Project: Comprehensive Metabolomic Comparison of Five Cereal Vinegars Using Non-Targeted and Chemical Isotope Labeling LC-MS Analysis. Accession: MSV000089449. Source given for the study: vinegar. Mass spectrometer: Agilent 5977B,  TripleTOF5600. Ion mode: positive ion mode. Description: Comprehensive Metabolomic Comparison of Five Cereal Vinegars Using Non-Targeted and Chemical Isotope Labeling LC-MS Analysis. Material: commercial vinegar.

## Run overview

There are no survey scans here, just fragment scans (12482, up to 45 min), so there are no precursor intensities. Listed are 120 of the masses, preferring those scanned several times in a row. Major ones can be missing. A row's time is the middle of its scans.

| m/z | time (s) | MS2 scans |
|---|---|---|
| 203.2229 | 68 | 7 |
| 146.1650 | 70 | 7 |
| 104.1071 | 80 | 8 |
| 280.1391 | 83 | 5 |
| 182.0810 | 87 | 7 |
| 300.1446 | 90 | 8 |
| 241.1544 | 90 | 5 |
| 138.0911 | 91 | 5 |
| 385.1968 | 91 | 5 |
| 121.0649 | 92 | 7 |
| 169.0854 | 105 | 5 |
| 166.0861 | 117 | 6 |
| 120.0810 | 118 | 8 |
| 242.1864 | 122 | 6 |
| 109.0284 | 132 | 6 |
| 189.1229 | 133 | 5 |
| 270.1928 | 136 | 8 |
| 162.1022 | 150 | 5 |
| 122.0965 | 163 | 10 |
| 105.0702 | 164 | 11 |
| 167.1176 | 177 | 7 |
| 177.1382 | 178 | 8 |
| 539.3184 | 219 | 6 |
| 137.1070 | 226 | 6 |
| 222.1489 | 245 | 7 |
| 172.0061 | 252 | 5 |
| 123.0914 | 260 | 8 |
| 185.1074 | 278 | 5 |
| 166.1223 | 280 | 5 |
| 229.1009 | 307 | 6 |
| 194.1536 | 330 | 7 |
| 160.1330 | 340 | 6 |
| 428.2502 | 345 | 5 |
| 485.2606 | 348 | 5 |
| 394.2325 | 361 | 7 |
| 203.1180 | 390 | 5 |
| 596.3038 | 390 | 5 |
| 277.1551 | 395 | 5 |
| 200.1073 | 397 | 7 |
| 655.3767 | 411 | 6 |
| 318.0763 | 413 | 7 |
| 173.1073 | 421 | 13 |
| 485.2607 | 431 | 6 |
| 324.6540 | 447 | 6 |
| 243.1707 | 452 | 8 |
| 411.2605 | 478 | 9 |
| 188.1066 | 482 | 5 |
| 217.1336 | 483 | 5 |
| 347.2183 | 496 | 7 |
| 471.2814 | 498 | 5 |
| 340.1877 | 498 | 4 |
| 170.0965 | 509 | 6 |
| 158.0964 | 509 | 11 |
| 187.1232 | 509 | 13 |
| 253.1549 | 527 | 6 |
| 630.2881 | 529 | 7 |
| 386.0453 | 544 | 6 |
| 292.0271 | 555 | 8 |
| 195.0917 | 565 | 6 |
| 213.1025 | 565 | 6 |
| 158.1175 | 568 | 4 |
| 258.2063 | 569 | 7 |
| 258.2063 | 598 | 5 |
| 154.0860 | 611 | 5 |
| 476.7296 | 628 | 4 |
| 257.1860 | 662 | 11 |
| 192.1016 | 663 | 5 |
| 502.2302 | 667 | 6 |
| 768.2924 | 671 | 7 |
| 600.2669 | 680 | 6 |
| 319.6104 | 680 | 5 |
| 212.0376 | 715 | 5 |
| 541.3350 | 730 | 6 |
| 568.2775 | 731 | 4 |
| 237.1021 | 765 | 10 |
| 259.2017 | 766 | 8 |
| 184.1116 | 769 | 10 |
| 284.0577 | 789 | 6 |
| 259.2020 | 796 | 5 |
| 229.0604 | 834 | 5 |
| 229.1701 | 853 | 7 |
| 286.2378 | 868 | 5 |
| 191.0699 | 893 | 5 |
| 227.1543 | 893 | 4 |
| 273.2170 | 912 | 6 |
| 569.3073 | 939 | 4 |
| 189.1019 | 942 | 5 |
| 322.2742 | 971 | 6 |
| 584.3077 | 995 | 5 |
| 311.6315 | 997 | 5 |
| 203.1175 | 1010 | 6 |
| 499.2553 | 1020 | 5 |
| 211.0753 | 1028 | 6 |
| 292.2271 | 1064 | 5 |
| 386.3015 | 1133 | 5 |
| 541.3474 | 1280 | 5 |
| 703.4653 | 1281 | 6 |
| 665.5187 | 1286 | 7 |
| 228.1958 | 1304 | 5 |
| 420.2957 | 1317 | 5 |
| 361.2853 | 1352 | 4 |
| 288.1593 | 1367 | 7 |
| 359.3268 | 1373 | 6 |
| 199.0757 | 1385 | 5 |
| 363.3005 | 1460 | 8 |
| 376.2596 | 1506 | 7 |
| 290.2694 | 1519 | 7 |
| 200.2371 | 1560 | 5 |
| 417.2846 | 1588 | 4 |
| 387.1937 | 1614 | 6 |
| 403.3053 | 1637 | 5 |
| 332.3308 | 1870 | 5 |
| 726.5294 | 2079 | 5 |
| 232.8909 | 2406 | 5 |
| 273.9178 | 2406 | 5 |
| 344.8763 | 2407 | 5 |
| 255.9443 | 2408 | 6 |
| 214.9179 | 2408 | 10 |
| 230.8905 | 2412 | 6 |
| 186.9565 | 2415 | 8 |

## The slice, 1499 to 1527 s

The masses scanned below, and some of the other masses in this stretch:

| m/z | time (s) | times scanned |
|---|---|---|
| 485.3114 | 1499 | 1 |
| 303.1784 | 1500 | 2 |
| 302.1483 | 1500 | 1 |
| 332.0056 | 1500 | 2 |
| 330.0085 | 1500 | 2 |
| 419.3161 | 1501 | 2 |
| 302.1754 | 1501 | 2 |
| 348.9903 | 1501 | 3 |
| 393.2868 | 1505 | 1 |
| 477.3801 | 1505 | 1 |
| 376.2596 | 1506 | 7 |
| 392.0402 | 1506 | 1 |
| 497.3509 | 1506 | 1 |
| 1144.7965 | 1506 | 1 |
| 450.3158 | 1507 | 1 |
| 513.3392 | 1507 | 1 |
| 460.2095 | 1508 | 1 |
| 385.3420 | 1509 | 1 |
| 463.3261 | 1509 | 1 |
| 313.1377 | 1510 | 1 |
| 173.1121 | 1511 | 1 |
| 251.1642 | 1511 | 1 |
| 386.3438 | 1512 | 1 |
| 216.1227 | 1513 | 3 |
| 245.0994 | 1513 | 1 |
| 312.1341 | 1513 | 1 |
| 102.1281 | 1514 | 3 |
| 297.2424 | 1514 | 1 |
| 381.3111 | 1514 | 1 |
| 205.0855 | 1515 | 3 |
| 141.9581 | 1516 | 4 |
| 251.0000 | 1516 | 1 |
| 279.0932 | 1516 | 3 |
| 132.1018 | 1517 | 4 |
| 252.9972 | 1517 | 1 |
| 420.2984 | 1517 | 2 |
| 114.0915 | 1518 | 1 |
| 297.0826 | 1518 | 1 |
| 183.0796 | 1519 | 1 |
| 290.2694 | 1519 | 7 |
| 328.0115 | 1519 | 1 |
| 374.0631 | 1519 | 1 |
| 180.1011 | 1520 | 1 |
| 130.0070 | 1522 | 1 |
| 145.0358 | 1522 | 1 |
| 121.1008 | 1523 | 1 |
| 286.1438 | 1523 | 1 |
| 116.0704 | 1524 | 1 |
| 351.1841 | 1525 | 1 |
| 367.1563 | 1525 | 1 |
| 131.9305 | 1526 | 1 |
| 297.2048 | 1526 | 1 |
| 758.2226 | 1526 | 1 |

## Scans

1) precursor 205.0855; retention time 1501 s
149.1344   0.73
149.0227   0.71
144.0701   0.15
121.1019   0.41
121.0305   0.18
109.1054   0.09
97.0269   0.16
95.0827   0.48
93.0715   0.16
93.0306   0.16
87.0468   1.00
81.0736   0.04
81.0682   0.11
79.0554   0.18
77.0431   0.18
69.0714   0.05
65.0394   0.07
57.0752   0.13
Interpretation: Best ion formula, uncertain: C12H13O3+. The call may need more than this one scan. Much of the strong signal is not assigned to this ion.

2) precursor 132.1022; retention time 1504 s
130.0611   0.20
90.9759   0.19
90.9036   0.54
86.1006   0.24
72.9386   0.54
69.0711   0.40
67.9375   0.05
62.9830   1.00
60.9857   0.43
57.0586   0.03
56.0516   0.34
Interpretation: The ion is C6H14NO2+. Much of the strong signal is not assigned to this ion.

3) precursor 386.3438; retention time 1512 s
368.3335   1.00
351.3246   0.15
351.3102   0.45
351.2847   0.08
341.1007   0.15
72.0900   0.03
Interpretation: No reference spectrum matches. Ranked ion formulas (unconfirmed): C23H48NOS+ 0.15. Precursor loses H2O to 368.3335.

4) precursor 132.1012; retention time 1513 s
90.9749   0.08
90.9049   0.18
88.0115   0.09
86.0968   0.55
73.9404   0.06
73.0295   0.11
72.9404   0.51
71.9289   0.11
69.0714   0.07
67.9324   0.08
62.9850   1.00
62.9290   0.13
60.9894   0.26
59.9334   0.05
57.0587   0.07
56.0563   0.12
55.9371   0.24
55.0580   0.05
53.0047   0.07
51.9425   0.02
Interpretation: The ion is C6H14NO2+. Much of the strong signal is not assigned to this ion.

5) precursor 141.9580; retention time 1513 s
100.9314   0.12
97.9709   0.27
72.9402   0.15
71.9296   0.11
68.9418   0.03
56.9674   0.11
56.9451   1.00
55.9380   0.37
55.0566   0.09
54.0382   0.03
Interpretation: Reads as inorganic or metal-containing ion. (p = 0.80)

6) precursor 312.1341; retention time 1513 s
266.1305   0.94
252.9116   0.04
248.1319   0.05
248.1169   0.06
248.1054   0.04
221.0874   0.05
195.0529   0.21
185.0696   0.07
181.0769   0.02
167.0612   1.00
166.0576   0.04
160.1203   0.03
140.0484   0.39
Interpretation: C17H18N3O3+; most likely C17H17N3O3 as [M+H]+. No structure assigned. (p = 0.99).
Possible structures for C17H17N3O3 [M+H]+ (probability):
  0.50 CC(C)C(NC(=O)c1cc2c(cn1)[nH]c1ccccc12)C(=O)O
  0.50 something else
Assigned peaks:
  266.1305 C16H16N3O+ loss of CH2O2
  167.0612 C11H7N2+ loss of C6H11NO3

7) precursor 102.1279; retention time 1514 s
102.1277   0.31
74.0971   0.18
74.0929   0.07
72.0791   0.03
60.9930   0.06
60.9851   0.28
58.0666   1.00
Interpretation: The ion is C6H16N+. A better scan would help confirm this.

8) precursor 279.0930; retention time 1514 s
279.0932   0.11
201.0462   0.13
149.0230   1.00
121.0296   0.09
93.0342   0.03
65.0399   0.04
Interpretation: The ion is C18H16OP+. Much of the strong signal is not assigned to this ion.

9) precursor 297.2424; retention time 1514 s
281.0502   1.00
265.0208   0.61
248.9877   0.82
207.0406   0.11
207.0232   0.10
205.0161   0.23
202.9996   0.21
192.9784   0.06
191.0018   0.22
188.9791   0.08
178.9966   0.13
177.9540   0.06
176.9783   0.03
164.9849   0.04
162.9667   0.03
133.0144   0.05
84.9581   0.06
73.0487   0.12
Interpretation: Reads as siloxane background ion. (p = 0.95)

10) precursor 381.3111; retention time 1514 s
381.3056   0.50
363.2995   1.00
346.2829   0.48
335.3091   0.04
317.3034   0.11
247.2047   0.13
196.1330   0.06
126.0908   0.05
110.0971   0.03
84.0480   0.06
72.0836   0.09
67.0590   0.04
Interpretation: Best ion formula, uncertain: C22H41N2O3+. (p = 0.65).
Assigned peaks:
  363.2995 C22H39N2O2+ loss of H2O
  247.2047 C17H27O+ loss of C5H14N2O2
  196.1330 C11H18NO2+ loss of C11H23NO
  126.0908 C7H12NO+

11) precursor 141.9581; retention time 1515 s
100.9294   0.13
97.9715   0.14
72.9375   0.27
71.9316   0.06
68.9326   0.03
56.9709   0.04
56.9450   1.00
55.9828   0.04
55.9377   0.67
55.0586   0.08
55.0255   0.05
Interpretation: Reads as inorganic or metal-containing ion. (p = 0.80)

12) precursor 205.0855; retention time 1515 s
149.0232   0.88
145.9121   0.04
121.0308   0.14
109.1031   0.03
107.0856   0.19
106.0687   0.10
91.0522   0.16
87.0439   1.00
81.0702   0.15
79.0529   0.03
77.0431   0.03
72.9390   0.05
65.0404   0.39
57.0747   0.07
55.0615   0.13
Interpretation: C12H13O3+; most likely C12H12O3 as [M+H]+. No structure assigned. A better scan would help confirm this. (p = 0.76).
Assigned peaks:
  149.0232 C8H5O3+ loss of C4H8
  107.0856 C8H11+ loss of C4H2O3
  87.0439 C4H7O2+ loss of C8H6O
  81.0702 C6H9+ loss of C6H4O3

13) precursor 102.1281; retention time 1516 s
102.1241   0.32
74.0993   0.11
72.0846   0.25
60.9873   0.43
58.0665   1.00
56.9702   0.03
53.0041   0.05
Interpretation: The ion is C6H16N+. A better scan would help confirm this.

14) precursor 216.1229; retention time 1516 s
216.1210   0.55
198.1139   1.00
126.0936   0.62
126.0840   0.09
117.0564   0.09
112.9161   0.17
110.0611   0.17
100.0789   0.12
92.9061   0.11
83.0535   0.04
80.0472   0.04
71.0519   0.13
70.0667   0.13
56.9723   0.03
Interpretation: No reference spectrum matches. No formula scored well. Precursor loses H2O to 198.1139. Fragments with one fitting formula: 110.0611 C6H8NO+.

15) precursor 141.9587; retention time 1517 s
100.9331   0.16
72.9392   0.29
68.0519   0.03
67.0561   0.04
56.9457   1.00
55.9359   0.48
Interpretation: Reads as inorganic or metal-containing ion. (p = 0.80)

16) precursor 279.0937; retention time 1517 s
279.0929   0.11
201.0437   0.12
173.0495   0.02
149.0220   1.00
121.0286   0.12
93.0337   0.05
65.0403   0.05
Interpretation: The ion is C18H16OP+. Much of the strong signal is not assigned to this ion.

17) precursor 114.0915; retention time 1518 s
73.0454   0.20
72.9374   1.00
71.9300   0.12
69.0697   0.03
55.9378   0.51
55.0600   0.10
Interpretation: The ion is C6H12NO+. This ion alone may not settle the call. Much of the strong signal is not assigned to this ion.

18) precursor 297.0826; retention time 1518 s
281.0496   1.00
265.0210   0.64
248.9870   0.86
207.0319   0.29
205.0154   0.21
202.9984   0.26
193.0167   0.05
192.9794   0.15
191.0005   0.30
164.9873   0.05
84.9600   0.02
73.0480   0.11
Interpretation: Reads as siloxane background ion. (p = 0.95)

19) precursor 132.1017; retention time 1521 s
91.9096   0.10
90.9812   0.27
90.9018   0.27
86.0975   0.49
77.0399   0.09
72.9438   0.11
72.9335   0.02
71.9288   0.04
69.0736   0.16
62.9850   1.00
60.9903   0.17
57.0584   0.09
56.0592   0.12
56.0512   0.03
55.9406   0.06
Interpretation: C6H14NO2+; most likely C6H13NO2 as [M+H]+. No structure assigned. Much of the strong signal is not assigned to this ion.

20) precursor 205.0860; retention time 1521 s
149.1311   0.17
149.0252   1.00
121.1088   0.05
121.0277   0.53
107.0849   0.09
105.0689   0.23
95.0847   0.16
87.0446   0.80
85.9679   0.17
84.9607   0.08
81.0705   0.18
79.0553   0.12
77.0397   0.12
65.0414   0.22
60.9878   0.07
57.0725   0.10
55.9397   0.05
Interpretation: C12H13O3+; most likely C12H12O3 as [M+H]+. No structure assigned.

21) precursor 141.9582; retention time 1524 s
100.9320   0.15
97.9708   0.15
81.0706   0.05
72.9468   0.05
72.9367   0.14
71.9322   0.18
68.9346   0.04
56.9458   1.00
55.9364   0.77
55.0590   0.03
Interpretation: Reads as inorganic or metal-containing ion. (p = 0.80)

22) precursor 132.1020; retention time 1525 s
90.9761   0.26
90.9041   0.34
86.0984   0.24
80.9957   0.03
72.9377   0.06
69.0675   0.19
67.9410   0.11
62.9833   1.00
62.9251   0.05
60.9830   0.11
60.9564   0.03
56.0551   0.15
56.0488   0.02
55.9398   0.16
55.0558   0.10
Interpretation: The ion is C6H14NO2+. Much of the strong signal is not assigned to this ion.

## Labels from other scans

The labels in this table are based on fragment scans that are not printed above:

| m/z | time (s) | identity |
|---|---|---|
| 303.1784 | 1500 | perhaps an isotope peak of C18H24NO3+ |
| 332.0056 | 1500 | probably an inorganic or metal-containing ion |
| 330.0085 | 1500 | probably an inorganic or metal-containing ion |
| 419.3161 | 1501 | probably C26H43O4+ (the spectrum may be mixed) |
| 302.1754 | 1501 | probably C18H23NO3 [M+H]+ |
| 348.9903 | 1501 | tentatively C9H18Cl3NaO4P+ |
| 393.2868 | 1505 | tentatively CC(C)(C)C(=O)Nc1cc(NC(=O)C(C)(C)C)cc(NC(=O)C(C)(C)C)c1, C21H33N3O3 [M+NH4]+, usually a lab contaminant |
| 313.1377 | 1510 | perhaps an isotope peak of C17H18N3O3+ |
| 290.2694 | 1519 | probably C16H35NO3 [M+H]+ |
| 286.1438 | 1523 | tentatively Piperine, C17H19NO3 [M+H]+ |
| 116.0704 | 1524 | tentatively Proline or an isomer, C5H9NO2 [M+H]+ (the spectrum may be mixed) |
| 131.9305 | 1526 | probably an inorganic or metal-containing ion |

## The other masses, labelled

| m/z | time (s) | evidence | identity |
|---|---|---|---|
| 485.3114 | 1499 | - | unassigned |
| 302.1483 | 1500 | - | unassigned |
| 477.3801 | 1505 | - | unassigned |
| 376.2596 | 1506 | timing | probably [M+H]+ of the molecule that gives 393.2868 (C21H33N3O3), usually a lab contaminant |
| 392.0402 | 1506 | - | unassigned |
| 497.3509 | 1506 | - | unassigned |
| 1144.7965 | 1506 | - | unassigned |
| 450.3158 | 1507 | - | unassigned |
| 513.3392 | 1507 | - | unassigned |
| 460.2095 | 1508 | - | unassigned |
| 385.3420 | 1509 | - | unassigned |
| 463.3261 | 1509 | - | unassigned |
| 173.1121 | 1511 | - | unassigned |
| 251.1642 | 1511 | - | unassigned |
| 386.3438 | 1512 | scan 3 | unassigned |
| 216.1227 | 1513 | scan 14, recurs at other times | unassigned (perhaps background, or a peak's tail) |
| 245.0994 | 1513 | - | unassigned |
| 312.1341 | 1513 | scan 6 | probably C17H17N3O3 [M+H]+ |
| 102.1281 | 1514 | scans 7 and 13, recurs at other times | probably C6H16N+ (perhaps background, or a peak's tail) |
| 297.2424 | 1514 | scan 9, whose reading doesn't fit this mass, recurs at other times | unassigned (perhaps background, or a peak's tail) |
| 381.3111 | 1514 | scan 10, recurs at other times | tentatively C22H41N2O3+ (perhaps background, or a peak's tail) |
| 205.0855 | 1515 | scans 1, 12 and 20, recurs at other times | probably C12H12O3 [M+H]+ (perhaps background, or a peak's tail) |
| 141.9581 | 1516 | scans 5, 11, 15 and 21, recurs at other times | probably an inorganic or metal-containing ion (perhaps background, or a peak's tail) |
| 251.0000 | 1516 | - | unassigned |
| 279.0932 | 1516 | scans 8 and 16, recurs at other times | probably C18H16OP+ (the spectrum may be mixed) (perhaps background, or a peak's tail) |
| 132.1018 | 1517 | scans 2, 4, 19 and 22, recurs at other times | probably C6H13NO2 [M+H]+ (the spectrum may be mixed) (perhaps background, or a peak's tail) |
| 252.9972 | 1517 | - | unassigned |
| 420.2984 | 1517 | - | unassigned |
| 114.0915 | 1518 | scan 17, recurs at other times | probably C6H12NO+ (the spectrum may be mixed) (perhaps background, or a peak's tail) |
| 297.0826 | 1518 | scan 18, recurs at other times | probably a siloxane background ion (perhaps background, or a peak's tail) |
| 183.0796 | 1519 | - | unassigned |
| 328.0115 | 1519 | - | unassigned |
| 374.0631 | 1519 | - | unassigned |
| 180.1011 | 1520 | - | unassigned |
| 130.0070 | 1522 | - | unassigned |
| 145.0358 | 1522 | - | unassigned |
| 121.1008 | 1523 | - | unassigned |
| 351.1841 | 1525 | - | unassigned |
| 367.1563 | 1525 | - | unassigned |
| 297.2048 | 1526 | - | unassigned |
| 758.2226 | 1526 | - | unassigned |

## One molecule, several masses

- At 1505 s, 2 masses probably come from one molecule, tentatively CC(C)(C)C(=O)Nc1cc(NC(=O)C(C)(C)C)cc(NC(=O)C(C)(C)C)c1 (C21H33N3O3), usually a lab contaminant: 393.2868 [M+NH4]+ and 376.2596 [M+H]+.